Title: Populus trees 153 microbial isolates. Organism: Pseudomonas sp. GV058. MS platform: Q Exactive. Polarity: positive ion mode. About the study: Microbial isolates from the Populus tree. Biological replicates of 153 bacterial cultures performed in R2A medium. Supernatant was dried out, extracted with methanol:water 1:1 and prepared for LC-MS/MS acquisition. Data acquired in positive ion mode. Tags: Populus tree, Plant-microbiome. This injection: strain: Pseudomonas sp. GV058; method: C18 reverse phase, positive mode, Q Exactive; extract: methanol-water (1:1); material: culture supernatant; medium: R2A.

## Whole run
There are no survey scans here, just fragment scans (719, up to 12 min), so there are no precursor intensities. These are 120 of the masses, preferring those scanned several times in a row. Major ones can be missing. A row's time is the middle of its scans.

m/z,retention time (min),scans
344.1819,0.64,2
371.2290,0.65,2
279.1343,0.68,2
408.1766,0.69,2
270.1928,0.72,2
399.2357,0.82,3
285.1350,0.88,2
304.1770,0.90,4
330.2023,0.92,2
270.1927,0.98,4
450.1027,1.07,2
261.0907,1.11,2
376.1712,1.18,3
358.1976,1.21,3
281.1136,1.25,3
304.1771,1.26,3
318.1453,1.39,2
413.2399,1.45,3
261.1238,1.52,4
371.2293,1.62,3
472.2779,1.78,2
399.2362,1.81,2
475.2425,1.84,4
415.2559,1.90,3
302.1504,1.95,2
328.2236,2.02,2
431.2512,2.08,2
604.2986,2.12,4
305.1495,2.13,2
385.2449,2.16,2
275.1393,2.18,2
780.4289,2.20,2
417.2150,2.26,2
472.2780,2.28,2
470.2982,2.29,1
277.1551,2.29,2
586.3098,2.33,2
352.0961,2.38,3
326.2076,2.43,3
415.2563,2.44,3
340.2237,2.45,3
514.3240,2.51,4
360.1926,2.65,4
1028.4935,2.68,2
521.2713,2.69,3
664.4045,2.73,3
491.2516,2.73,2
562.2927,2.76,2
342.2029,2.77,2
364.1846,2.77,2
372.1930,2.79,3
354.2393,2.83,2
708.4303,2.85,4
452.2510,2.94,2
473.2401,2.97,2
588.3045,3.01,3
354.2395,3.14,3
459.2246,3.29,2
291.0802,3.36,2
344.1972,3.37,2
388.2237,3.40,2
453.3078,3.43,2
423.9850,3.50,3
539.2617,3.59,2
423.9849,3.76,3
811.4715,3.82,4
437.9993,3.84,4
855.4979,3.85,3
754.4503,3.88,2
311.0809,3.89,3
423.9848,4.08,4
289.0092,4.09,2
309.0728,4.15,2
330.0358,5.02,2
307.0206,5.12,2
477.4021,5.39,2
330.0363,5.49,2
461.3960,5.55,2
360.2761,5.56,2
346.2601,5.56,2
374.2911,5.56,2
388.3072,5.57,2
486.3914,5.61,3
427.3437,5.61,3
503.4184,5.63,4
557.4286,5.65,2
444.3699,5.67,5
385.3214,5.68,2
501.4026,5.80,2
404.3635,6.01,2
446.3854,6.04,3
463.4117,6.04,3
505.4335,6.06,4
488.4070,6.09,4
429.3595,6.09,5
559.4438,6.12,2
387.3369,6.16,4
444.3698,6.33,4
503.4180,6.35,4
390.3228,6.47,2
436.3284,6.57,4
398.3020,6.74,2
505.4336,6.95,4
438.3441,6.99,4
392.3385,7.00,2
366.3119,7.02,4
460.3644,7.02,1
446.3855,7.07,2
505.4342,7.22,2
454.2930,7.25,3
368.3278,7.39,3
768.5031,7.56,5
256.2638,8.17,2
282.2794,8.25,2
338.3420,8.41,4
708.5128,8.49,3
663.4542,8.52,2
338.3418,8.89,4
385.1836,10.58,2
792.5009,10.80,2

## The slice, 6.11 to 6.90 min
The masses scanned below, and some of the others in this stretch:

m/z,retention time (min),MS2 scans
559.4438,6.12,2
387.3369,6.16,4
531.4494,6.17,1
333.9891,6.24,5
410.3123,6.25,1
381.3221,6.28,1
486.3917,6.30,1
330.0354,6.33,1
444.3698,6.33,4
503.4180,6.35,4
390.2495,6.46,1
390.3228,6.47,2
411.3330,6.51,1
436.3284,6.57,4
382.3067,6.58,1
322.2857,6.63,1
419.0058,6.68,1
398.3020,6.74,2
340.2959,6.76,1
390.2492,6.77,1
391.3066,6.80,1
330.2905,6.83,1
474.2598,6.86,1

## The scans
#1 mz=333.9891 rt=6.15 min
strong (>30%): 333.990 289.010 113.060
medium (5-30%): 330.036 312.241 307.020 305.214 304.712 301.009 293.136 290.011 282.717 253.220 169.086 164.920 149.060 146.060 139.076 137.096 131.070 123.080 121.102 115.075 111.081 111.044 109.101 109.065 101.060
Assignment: Low-mass fragments fit 131.070 C6H11O3+, 123.080 C8H11O+, 121.102 C9H13+, 115.075 C6H11O2+, 113.060 C6H9O2+, 111.081 C7H11O+, 111.044 C6H7O2+, 109.101 C8H13+, 109.065 C7H9O+, 101.060 C5H9O2+.

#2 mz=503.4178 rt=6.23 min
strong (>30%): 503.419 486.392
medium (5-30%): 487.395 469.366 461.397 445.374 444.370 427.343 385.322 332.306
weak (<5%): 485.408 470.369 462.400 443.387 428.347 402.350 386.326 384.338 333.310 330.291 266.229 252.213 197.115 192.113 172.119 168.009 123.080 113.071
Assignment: Candidate ion formulas, none certain: C26H55N4O5+, score 0.89. The first would be C26H54N4O5 as [M+H]+. If C26H55N4O5+: assigned ions: 486.392 C26H52N3O5+, 461.397 C25H53N2O5+, 444.370 C25H50NO5+, 402.350 C25H44N3O+, 385.322 C25H41N2O+. Losses from the precursor: NH3 to 486.392.

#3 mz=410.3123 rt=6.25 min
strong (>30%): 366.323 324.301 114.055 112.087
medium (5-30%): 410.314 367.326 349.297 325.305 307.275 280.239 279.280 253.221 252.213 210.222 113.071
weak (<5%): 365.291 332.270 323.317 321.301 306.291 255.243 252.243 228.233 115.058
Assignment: Candidate ion formulas, none certain: C21H40N5O3+, score 0.80. The first would be C21H39N5O3 as [M+H]+. If C21H40N5O3+: peaks explained: 366.323 C20H40N5O+, 365.291 C20H37N4O2+, 349.297 C20H37N4O+, 324.301 C19H38N3O+, 307.275 C19H35N2O+, 306.291 C19H36N3+, 280.239 C16H30N3O+, 279.280 C18H35N2+, 255.243 C15H31N2O+, 210.222 C14H28N+, 114.055 C5H8NO2+, 113.071 C5H9N2O+, 112.087 C5H10N3+. Losses from the precursor: CO2 to 366.323.

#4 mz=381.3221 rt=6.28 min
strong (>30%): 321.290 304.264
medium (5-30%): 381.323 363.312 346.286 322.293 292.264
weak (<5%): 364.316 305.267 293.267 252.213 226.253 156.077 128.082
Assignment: Tentative composition C21H41N4O2+. (p = 0.87).
Annotated peaks:
m/z 156.077 C6H10N3O2+
m/z 226.253 C15H32N+
m/z 292.264 C19H34NO+ (C2H7N3O lost)
m/z 304.264 C20H34NO+ (CH7N3O lost)
m/z 321.290 C20H37N2O+ (CH4N2O lost)
m/z 346.286 C21H36N3O+ (H2O + NH3 lost)
m/z 363.312 C21H39N4O+ (H2O lost)
m/z 381.323 C21H41N4O2+ (precursor)

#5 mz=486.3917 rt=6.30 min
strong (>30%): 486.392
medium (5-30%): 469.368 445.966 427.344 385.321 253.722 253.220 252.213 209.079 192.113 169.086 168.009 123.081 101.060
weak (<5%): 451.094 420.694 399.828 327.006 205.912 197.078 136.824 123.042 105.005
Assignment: Low-mass fragments fit 123.081 C8H11O+, 101.060 C5H9O2+.

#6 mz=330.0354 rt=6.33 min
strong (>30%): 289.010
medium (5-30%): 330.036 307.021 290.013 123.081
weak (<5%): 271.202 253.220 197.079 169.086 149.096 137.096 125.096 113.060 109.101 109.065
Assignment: Candidate ion formulas, none certain: C10H14NNaO8P+, score 0.66; C17H13ClNO2S+, score 0.19. The first would be C10H14NO8P as [M+Na]+. If C10H14NNaO8P+: peaks explained: 289.010 C8H11NaO8P+, 123.081 C8H11O+.

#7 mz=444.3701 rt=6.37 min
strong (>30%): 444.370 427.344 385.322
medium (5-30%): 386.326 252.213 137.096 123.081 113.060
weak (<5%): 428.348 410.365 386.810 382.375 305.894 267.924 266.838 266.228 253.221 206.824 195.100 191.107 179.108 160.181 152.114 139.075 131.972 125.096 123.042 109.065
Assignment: Losses from the precursor: NH3 to 427.344. Low-mass fragments fit 137.096 C9H13O+, 125.096 C8H13O+, 123.081 C8H11O+, 113.060 C6H9O2+, 109.065 C7H9O+.

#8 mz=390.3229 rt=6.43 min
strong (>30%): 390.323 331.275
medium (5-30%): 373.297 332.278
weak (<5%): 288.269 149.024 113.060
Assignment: Tentative composition C22H40N5O+. (p = 0.79).
Annotated peaks:
m/z 331.275 C21H35N2O+ (CH5N3 lost)
m/z 373.297 C22H37N4O+ (NH3 lost)
m/z 390.323 C22H40N5O+ (precursor)

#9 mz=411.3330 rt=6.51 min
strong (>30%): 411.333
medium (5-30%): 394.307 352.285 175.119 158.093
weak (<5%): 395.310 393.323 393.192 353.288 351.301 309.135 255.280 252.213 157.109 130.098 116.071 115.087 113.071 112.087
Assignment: A weak lead: FA 16:1 amide of arginine, C22H42N4O3, [M+H]+. (p = 0.65).
Annotated peaks:
m/z 112.087 C5H10N3+
m/z 113.071 C5H9N2O+
m/z 115.087 C5H11N2O+
m/z 116.071 C5H10NO2+
m/z 130.098 C5H12N3O+
m/z 157.109 C6H13N4O+
m/z 158.093 C6H12N3O2+
m/z 175.119 C6H15N4O2+
m/z 351.301 C21H39N2O2+ (CH4N2O lost)
m/z 352.285 C21H38NO3+ (CH5N3 lost)
m/z 393.323 C22H41N4O2+ (H2O lost)
m/z 394.307 C22H40N3O3+ (NH3 lost)
m/z 411.333 C22H43N4O3+ (precursor)

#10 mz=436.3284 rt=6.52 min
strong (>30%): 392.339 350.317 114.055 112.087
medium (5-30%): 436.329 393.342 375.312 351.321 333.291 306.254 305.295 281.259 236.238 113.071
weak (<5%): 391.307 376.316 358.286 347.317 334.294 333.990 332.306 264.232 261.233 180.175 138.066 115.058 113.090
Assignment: Tentative composition C23H42N5O3+. (p = 0.79).
Chance of each structure for C23H41N5O3 [M+H]+:
NC(N)=NCC(=CC(=O)O)C(CCCCCCCCCCCCCO)NC1=NC=CC1, p=0.23
something else, p=0.77
Annotated peaks:
m/z 112.087 C5H10N3+
m/z 113.071 C5H9N2O+
m/z 114.055 C5H8NO2+
m/z 236.238 C16H30N+
m/z 261.233 C17H29N2+
m/z 281.259 C17H33N2O+
m/z 305.295 C20H37N2+
m/z 306.254 C18H32N3O+
m/z 332.306 C21H38N3+
m/z 333.291 C21H37N2O+
m/z 350.317 C21H40N3O+ (C2H2N2O2 lost)
m/z 375.312 C22H39N4O+ (CH3NO2 lost)
m/z 391.307 C22H39N4O2+ (CH3NO lost)
m/z 392.339 C22H42N5O+ (CO2 lost)
m/z 436.329 C23H42N5O3+ (precursor)

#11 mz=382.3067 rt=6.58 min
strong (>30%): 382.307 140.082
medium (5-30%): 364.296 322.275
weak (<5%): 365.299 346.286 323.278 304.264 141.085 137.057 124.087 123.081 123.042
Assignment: Composition C21H40N3O3+; not identified further. (p = 0.99).
Annotated peaks:
m/z 124.087 C6H10N3+
m/z 140.082 C6H10N3O+
m/z 322.275 C20H36NO2+ (CH4N2O lost)
m/z 346.286 C21H36N3O+ (2 H2O lost)
m/z 364.296 C21H38N3O2+ (H2O lost)
m/z 382.307 C21H40N3O3+ (precursor)

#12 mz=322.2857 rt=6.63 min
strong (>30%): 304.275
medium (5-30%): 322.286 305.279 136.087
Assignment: C19H36N3O+; most likely C19H35N3O as [M+H]+. No structure assigned. (p = 0.80).
Annotated peaks:
m/z 136.087 C7H10N3+
m/z 304.275 C19H34N3+ (H2O lost)
m/z 322.286 C19H36N3O+ (precursor)

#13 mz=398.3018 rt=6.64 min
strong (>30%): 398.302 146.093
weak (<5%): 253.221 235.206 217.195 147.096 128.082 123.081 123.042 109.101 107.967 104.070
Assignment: Candidate ion formulas, none certain: C21H40N3O4+, score 0.42. Low-mass fragments fit 146.093 C5H12N3O2+, 128.082 C5H10N3O+.

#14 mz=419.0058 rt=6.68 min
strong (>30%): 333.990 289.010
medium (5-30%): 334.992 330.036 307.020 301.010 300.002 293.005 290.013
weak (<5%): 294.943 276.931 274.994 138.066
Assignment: Probably not a sample metabolite as such: iron adduct ion, FeC17H15O9+. (p = 0.53)

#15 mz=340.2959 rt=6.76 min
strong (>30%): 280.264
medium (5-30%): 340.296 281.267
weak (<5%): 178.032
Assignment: Tentative composition C19H38N3O2+. (p = 0.79).
Annotated peaks:
m/z 280.264 C18H34NO+ (CH4N2O lost)
m/z 340.296 C19H38N3O2+ (precursor)

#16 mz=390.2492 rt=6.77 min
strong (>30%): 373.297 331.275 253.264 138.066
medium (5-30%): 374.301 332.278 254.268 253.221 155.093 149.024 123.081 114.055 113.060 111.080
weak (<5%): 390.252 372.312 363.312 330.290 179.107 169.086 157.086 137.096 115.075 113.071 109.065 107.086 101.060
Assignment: Tentative composition C19H36NO7+. This scan alone may not settle the call.

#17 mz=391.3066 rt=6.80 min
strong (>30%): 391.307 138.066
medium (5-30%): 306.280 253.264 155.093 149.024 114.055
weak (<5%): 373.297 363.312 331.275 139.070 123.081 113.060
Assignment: C22H39N4O2+ fits the precursor's mass; [M+H]+ of C22H38N4O2. Structure not assigned.
Annotated peaks:
m/z 114.055 C5H8NO2+
m/z 138.066 C6H8N3O+
m/z 155.093 C6H11N4O+
m/z 253.264 C16H33N2+
m/z 306.280 C20H36NO+ (C2H3N3O lost)
m/z 331.275 C21H35N2O+ (CH4N2O lost)
m/z 391.307 C22H39N4O2+ (precursor)

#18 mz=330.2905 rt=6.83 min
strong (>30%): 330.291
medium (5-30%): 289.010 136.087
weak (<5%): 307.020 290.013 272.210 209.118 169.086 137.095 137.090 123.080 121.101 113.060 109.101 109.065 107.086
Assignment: Tentative composition C21H36N3+. Another ion of the same compound would help confirm this.

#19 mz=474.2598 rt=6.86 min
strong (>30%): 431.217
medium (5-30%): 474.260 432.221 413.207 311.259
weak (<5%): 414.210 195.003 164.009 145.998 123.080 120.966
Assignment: A weak lead: LPE 16:1, C21H42NO7P, [M+Na]+. (p = 0.52).
Annotated peaks:
m/z 311.259 C19H35O3+
m/z 413.207 C19H35NaO6P+ (C2H7NO lost)
m/z 431.217 C19H37NaO7P+ (C2H5N lost)
m/z 474.260 C21H42NNaO7P+ (precursor)

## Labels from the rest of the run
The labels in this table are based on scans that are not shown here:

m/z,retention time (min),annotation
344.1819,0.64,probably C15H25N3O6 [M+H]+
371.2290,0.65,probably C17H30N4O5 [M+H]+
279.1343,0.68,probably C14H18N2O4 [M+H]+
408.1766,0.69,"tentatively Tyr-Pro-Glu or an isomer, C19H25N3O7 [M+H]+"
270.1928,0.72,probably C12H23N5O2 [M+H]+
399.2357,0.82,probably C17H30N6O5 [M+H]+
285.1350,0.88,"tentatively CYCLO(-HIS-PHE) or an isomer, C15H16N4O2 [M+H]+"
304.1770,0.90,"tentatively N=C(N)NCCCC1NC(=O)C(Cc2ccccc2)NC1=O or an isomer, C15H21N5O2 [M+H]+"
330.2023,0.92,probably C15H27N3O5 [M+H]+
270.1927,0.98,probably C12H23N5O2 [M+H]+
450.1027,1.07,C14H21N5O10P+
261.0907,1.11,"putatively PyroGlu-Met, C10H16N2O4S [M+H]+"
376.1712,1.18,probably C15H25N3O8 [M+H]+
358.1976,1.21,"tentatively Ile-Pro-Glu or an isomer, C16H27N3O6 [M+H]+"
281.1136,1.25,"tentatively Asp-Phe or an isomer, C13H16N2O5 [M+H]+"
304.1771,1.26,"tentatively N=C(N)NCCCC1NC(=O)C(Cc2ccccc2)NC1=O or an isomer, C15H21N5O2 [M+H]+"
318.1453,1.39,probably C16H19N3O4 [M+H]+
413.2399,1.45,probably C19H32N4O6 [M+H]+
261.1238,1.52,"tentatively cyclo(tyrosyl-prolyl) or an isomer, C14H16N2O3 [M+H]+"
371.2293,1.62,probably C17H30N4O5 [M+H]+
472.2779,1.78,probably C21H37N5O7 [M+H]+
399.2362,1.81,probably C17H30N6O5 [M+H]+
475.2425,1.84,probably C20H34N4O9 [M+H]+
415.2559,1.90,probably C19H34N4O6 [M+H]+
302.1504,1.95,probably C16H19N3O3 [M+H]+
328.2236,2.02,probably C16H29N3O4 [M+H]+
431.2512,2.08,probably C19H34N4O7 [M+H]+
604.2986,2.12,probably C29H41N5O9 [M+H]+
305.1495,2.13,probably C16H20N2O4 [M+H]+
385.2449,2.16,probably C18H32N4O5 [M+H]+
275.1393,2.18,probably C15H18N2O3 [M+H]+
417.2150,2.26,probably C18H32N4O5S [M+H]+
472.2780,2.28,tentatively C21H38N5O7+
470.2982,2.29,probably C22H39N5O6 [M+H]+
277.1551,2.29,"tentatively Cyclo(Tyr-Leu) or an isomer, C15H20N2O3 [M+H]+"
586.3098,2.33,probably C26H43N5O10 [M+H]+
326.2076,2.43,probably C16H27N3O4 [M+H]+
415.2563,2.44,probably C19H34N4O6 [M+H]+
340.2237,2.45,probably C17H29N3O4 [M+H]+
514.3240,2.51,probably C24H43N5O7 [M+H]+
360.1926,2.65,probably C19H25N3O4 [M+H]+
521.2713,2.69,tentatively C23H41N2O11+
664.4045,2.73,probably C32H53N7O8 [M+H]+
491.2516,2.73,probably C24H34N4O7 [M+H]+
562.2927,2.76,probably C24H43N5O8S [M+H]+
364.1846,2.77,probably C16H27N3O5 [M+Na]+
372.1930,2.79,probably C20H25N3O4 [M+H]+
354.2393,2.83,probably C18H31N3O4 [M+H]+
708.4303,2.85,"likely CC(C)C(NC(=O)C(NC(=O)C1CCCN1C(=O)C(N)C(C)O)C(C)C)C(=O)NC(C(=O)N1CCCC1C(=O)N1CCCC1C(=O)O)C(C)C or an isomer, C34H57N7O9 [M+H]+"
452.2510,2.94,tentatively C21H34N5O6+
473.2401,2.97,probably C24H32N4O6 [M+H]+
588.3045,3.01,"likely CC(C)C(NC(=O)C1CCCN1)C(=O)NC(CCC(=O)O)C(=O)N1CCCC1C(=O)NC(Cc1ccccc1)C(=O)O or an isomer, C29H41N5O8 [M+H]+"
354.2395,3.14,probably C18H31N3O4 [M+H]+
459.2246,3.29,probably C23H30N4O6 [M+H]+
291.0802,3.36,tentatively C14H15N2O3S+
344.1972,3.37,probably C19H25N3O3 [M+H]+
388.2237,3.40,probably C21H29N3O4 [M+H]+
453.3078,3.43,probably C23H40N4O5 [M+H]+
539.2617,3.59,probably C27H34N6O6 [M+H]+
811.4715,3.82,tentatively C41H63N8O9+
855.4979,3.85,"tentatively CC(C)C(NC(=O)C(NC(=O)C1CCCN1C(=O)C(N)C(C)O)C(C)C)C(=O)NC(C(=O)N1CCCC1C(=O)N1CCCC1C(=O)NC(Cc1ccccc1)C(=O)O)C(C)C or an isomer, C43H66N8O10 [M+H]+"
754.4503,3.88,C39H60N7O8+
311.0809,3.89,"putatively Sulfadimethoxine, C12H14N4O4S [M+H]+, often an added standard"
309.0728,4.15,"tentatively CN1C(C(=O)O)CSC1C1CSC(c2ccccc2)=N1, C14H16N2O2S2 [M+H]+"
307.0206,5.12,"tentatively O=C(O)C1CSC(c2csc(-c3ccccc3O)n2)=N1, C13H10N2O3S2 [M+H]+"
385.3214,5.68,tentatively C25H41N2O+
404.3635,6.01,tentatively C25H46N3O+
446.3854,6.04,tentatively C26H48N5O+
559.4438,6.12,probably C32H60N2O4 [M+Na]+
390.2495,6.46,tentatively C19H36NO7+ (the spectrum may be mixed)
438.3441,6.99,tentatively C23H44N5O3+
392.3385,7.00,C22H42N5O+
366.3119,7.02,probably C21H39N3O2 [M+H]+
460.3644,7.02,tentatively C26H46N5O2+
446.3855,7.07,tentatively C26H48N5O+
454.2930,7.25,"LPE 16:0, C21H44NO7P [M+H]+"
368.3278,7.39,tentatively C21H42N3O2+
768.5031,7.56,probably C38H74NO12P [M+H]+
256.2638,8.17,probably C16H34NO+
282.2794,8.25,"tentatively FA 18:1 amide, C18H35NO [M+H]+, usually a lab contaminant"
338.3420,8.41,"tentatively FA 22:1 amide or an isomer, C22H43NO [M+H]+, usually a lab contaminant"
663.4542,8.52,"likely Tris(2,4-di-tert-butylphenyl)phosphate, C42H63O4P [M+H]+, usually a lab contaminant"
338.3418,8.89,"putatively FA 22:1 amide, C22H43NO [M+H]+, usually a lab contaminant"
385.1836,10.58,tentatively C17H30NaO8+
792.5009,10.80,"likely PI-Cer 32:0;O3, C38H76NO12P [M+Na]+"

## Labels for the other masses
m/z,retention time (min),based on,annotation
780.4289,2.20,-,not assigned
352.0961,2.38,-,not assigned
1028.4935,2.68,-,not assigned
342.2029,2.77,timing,probably [M+H]+ of the molecule that gives 364.1846 (C16H27N3O5)
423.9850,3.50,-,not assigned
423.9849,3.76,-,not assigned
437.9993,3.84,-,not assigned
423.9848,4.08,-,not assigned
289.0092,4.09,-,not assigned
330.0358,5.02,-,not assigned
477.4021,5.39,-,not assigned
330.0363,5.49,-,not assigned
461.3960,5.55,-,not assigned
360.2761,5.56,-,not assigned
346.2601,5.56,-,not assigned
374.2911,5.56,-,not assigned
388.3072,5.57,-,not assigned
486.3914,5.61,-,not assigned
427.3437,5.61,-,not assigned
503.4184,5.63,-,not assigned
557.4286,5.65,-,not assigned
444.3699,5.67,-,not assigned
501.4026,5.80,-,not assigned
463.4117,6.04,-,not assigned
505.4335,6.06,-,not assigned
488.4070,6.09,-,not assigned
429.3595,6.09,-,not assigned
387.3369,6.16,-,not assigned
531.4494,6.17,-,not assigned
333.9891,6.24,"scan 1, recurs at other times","not assigned (perhaps background, or a peak's tail)"
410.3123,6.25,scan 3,not assigned
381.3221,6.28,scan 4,tentatively C21H41N4O2+
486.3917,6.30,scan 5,not assigned
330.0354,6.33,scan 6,not assigned
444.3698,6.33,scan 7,not assigned
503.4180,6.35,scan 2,not assigned
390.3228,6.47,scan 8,tentatively C22H40N5O+
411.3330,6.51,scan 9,"tentatively FA 16:1 amide of arginine, C22H42N4O3 [M+H]+"
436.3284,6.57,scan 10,tentatively C23H42N5O3+
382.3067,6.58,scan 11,C21H40N3O3+
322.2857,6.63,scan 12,probably C19H35N3O [M+H]+
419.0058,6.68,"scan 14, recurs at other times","probably an iron adduct ion (perhaps background, or a peak's tail)"
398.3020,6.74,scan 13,not assigned
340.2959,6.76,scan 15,tentatively C19H38N3O2+
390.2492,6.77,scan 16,tentatively C19H36NO7+
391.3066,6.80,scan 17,probably C22H38N4O2 [M+H]+
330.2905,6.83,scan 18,tentatively C21H36N3+
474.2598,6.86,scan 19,"tentatively LPE 16:1, C21H42NO7P [M+Na]+"
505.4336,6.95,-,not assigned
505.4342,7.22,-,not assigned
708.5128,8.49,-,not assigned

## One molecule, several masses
- At 2.77 min, 2 masses probably come from one molecule, C16H27N3O5: 364.1846 [M+Na]+ and 342.2029 [M+H]+.